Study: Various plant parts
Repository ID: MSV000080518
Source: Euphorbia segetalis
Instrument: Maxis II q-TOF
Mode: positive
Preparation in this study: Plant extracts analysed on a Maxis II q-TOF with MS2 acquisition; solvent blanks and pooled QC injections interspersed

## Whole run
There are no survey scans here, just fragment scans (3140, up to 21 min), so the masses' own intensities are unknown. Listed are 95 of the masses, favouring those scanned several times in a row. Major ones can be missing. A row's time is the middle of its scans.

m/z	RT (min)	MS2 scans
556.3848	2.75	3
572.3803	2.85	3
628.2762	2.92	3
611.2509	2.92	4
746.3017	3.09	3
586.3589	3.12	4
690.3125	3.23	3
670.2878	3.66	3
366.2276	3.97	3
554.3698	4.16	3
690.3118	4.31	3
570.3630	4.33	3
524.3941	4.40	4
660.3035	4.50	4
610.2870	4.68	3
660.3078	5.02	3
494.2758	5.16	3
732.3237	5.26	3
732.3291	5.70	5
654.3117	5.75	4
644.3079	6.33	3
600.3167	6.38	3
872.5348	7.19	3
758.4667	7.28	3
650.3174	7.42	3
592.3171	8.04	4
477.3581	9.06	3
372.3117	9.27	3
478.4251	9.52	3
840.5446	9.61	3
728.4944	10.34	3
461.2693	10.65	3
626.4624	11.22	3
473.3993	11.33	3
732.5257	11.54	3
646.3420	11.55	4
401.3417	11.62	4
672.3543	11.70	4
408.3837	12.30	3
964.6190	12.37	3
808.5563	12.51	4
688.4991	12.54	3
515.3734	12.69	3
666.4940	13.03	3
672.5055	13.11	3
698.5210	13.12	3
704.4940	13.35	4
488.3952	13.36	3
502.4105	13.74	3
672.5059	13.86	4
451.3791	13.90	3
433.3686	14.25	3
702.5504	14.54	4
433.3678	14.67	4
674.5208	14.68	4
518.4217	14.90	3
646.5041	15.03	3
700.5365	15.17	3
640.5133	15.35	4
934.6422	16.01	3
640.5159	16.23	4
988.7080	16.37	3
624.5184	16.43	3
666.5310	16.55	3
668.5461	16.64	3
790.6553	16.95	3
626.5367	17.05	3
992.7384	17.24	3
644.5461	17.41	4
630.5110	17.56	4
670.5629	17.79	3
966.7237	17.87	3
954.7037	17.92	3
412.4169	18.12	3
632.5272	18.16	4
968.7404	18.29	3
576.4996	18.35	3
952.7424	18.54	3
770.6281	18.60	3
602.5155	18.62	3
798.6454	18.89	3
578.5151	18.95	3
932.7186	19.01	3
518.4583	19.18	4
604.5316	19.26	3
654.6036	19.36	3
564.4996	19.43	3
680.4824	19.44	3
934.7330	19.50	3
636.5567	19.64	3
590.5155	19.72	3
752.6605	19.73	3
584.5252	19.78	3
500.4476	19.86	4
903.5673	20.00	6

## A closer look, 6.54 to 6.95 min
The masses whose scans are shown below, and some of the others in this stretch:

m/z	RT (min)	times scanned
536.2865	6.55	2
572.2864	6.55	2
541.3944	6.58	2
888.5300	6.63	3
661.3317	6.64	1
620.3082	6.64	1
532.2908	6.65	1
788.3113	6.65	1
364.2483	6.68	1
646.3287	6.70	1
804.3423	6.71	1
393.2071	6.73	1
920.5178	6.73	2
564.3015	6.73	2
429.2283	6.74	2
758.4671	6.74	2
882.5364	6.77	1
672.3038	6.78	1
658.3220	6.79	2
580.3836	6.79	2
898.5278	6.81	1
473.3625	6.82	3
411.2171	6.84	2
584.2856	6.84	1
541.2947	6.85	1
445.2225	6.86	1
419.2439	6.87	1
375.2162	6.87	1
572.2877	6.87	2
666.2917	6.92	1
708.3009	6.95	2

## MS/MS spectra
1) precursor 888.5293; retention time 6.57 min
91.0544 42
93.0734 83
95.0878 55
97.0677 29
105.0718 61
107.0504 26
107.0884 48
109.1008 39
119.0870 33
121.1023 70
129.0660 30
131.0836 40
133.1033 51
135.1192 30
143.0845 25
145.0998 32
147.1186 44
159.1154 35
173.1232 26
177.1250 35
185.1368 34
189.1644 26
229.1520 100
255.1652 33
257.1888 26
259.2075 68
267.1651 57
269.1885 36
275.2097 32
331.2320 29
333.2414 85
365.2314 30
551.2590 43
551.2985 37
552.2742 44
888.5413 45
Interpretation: Fragments with one fitting formula: 143.0845 C11H11+, 109.1008 C8H13+, 91.0544 C7H7+.

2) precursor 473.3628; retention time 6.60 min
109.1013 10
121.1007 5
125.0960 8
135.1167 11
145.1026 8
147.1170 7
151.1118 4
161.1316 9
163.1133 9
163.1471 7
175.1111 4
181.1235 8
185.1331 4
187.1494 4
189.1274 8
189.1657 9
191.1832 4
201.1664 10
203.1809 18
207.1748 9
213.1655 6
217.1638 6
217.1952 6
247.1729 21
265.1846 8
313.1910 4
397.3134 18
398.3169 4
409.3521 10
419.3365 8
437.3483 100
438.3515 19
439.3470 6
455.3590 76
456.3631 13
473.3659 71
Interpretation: Fragments with one fitting formula: 163.1471 C12H19+, 161.1316 C12H17+, 147.1170 C11H15+, 135.1167 C10H15+, 125.0960 C8H13O+, 109.1013 C8H13+.

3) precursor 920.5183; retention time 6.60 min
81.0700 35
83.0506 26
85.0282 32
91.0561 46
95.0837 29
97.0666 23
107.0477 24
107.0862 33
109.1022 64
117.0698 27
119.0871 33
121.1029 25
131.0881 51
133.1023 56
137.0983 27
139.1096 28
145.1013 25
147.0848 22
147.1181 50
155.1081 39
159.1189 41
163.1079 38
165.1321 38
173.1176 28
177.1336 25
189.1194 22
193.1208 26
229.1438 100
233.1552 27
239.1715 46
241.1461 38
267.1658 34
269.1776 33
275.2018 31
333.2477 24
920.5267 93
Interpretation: Fragments with one fitting formula: 173.1176 C9H17O3+, 145.1013 C11H13+, 117.0698 C9H9+, 85.0282 C4H5O2+, 81.0700 C6H9+.

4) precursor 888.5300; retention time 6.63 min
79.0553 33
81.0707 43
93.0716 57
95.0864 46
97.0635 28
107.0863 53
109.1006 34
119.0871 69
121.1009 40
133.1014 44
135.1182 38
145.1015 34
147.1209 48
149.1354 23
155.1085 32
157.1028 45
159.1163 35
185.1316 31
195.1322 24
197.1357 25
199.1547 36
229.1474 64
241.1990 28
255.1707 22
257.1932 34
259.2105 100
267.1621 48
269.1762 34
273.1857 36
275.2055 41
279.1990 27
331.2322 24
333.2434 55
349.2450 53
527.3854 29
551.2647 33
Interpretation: Fragments with one fitting formula: 159.1163 C12H15+, 145.1015 C11H13+, 109.1006 C8H13+.

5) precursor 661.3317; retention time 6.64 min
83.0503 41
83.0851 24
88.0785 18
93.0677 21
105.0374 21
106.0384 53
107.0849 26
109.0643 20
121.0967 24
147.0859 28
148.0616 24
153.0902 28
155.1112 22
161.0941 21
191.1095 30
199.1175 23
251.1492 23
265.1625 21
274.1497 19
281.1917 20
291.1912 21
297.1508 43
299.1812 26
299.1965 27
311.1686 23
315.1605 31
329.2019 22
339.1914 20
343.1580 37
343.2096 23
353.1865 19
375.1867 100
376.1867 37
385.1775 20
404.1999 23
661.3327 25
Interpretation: Ion formula probably C34H49N2O11+. Another ion of the same compound would help confirm this.
Fragment ions: 83.0851 = C6H11+; 107.0849 = C8H11+; 109.0643 = C7H9O+; 153.0902 = C9H13O2+; 251.1492 = C11H23O6+; 291.1912 = C13H27N2O5+; 297.1508 = C22H19N+•; 299.1812 = C11H27N2O7+; 299.1965 = C15H27N2O4+; 311.1686 = C13H27O8+; 315.1605 = C22H21NO+•; 329.2019 = C23H25N2+; 339.1914 = C17H27N2O5+; 343.1580 = C13H27O10+; 343.2096 = C18H31O6+; 353.1865 = C21H25N2O3+; 375.1867 = C14H31O11+; 376.1867 = C21H28O6+•; 661.3327 = precursor

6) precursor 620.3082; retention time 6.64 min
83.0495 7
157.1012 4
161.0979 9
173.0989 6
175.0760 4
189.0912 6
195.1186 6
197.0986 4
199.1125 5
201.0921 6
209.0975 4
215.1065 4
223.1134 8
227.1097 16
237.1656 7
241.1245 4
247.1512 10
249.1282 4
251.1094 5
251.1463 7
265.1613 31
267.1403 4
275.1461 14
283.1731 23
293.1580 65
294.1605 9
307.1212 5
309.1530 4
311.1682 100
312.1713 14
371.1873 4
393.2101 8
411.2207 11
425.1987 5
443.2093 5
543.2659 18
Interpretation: Ion C32H46NO11+, likely [M+NH4]+ of C32H42O11; structure open. Likely class: Prenol lipids.
Fragment ions: 83.0495 = C5H7O+; 189.0912 = C12H13O2+; 283.1731 = C12H27O7+; 293.1580 = C13H25O7+; 309.1530 = C13H25O8+; 311.1682 = C13H27O8+; 393.2101 = C18H33O9+; 411.2207 = C18H35O10+; 425.1987 = C18H33O11+; 543.2659 = C26H41NO11+•

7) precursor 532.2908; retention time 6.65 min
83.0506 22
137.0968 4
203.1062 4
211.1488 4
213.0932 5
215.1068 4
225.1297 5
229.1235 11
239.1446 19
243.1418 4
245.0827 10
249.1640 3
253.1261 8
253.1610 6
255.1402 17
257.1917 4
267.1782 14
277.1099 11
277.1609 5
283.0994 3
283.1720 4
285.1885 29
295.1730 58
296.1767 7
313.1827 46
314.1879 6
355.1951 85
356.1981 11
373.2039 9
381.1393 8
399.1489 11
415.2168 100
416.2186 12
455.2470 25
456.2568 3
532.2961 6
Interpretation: Ion formula probably C29H42NO8+. Another ion of the same compound would help confirm this.

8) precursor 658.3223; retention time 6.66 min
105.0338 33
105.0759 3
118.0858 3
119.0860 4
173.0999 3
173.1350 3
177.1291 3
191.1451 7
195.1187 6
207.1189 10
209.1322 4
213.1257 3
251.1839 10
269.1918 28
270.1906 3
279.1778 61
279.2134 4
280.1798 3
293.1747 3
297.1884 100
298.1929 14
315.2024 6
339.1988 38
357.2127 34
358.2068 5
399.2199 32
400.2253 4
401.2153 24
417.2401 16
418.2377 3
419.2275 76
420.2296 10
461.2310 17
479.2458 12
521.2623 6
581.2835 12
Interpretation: Ion formula probably C35H48NO11+. Another ion of the same compound would help confirm this.
Fragment ions: 105.0338 = C7H5O+; 119.0860 = C9H11+; 209.1322 = C16H17+; 251.1839 = C12H27O5+; 339.1988 = C25H25N+•; 357.2127 = C15H33O9+; 358.2068 = C14H32NO9+; 399.2199 = C17H35O10+; 401.2153 = C20H33O8+; 417.2401 = C28H33O3+; 419.2275 = C20H35O9+; 461.2310 = C29H33O5+; 479.2458 = C22H39O11+; 581.2835 = C29H43NO11+•

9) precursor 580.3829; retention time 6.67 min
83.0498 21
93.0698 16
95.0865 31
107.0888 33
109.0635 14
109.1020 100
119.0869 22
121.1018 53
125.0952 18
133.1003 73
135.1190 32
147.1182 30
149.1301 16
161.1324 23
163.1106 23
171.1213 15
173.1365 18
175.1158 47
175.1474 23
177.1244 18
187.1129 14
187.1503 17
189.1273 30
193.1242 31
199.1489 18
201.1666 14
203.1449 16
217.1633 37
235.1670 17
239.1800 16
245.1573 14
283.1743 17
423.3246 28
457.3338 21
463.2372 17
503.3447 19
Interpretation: Fragments with one fitting formula: 161.1324 C12H17+, 93.0698 C7H9+.

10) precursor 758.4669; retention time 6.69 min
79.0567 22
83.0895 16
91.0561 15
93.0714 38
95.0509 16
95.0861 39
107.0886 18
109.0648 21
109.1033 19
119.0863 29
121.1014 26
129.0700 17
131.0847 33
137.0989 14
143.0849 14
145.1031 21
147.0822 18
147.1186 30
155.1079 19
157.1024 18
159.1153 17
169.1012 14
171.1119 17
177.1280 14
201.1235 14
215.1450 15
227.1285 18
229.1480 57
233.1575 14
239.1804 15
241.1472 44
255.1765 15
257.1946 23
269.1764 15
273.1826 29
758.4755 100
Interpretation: Fragments with one fitting formula: 169.1012 C13H13+, 143.0849 C11H11+, 131.0847 C10H11+, 129.0700 C10H9+, 109.0648 C7H9O+.

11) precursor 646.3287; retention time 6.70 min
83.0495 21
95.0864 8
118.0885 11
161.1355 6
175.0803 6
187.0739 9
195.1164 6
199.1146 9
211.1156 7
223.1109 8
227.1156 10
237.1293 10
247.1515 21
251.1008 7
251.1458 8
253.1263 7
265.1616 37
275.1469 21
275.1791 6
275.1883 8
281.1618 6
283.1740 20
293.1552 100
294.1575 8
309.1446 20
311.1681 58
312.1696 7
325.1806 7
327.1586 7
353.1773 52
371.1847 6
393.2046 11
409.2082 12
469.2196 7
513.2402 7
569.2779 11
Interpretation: Fragments with one fitting formula: 83.0495 C5H7O+.

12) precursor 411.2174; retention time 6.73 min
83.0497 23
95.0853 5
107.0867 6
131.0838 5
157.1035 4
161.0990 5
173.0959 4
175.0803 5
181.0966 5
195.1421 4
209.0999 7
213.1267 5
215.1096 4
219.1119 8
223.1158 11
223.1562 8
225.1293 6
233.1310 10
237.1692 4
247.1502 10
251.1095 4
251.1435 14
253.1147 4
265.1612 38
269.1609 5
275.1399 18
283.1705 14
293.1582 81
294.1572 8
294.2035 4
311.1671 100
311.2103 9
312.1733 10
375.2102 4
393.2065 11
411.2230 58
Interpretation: Neutral losses: H2O to 393.2065. Fragments with one fitting formula: 95.0853 C7H11+, 83.0497 C5H7O+.

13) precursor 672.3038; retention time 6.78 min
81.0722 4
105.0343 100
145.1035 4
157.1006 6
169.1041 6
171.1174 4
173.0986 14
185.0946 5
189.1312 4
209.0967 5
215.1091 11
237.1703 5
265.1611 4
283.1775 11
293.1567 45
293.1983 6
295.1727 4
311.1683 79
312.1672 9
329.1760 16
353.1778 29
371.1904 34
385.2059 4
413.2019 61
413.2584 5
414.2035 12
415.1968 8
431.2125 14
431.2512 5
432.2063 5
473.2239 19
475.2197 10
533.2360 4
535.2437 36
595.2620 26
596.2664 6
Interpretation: The ion is C35H46NO12+.
Fragment ions: 157.1006 = C12H13+; 283.1775 = C15H25NO4+•; 311.1683 = C13H27O8+; 329.1760 = C23H23NO+•; 353.1778 = C25H23NO+•; 371.1904 = C15H31O10+; 413.2019 = C17H33O11+; 415.1968 = C20H31O9+; 431.2125 = C17H35O12+; 432.2063 = C16H34NO12+; 473.2239 = C22H35NO10+•; 533.2360 = C28H37O10+; 595.2620 = C29H41NO12+•

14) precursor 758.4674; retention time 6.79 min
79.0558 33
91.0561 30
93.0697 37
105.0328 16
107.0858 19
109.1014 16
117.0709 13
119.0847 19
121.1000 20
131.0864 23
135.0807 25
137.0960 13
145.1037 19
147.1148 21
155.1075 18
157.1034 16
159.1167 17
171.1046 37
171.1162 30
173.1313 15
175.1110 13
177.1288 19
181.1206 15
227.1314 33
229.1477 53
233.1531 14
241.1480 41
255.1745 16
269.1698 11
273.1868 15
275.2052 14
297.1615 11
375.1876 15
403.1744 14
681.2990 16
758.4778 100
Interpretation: Fragments with one fitting formula: 173.1313 C13H17+, 171.1162 C13H15+, 159.1167 C12H15+, 137.0960 C9H13O+, 135.0807 C9H11O+, 119.0847 C9H11+, 109.1014 C8H13+, 107.0858 C8H11+, 93.0697 C7H9+.

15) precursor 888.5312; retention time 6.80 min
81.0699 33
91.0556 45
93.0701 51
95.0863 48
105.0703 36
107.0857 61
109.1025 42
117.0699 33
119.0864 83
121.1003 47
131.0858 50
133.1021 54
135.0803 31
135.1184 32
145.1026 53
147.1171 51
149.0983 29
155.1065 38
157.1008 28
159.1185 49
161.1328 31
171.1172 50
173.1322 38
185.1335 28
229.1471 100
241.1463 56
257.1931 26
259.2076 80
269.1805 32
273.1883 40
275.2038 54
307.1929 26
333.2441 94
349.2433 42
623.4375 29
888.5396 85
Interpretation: Fragments with one fitting formula: 173.1322 C13H17+, 171.1172 C13H15+, 161.1328 C12H17+, 157.1008 C12H13+, 155.1065 C9H15O2+, 147.1171 C11H15+, 135.0803 C9H11O+, 131.0858 C10H11+, 117.0699 C9H9+, 107.0857 C8H11+, 105.0703 C8H9+, 93.0701 C7H9+, 81.0699 C6H9+.

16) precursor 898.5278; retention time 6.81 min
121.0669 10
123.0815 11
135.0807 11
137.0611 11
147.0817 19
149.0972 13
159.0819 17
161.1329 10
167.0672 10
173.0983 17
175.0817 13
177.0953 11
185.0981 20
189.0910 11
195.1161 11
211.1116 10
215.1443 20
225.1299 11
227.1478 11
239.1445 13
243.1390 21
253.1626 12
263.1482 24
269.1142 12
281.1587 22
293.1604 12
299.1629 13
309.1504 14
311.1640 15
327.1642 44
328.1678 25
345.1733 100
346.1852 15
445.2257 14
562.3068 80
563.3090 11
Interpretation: Fragments with one fitting formula: 161.1329 C12H17+, 135.0807 C9H11O+.

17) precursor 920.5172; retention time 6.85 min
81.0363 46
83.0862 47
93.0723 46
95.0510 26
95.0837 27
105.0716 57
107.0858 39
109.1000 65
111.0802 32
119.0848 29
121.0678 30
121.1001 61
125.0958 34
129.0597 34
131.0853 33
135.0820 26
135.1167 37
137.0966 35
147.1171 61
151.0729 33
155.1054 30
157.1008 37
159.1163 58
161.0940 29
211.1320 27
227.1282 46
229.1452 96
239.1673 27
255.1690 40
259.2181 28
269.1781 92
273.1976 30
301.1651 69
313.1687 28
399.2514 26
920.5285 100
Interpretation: Fragments with one fitting formula: 159.1163 C12H15+, 157.1008 C12H13+, 147.1171 C11H15+, 135.1167 C10H15+, 131.0853 C10H11+, 125.0958 C8H13O+, 119.0848 C9H11+, 111.0802 C7H11O+, 107.0858 C8H11+.

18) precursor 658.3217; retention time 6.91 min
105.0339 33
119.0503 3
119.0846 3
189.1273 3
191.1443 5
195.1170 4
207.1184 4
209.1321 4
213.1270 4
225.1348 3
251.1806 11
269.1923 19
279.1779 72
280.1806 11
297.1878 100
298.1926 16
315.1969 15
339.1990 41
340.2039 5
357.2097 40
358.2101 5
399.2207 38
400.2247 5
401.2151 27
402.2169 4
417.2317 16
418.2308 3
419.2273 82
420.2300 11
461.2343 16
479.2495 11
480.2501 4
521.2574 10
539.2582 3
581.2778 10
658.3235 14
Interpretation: Ion formula probably C35H48NO11+. Another ion of the same compound would help confirm this.
Fragment ions: 105.0339 = C7H5O+; 195.1170 = C15H15+; 315.1969 = C23H25N+•; 339.1990 = C15H31O8+; 357.2097 = C15H33O9+; 399.2207 = C17H35O10+; 401.2151 = C20H33O8+; 417.2317 = C17H37O11+; 419.2273 = C20H35O9+; 461.2343 = C32H31NO2+•; 479.2495 = C22H39O11+; 658.3235 = precursor

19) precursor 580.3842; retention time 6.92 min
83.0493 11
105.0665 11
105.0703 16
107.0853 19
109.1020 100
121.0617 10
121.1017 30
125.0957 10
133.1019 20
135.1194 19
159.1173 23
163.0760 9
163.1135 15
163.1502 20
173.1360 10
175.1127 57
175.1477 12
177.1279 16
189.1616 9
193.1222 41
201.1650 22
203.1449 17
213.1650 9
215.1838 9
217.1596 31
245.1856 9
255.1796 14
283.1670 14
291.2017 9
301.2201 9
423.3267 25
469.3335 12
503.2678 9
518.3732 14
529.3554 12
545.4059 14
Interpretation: Ion formula probably C32H54NO8+.

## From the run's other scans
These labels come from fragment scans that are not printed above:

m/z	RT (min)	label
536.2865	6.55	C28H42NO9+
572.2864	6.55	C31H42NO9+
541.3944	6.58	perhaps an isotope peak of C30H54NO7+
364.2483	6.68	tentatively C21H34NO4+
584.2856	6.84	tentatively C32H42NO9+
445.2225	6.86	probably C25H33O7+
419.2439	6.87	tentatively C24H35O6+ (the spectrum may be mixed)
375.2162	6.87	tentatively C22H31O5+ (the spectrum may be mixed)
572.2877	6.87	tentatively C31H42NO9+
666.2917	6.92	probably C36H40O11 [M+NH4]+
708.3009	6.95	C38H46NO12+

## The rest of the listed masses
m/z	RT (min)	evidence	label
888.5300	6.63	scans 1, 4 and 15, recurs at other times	unassigned (perhaps background, or a peak's tail)
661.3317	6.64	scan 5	tentatively C34H49N2O11+
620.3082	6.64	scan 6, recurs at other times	probably C32H42O11 [M+NH4]+ (perhaps background, or a peak's tail)
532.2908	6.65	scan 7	tentatively C29H42NO8+
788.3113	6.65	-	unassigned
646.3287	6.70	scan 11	unassigned
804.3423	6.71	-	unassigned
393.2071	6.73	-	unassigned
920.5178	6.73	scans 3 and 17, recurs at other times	unassigned (perhaps background, or a peak's tail)
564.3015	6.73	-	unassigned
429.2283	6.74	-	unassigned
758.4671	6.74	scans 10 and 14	unassigned
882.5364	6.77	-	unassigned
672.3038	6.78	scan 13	C35H46NO12+
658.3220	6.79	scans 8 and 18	tentatively C35H48NO11+
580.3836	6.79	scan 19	tentatively C32H54NO8+
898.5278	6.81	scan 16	unassigned
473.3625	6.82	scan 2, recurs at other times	unassigned (perhaps background, or a peak's tail)
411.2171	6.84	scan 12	unassigned
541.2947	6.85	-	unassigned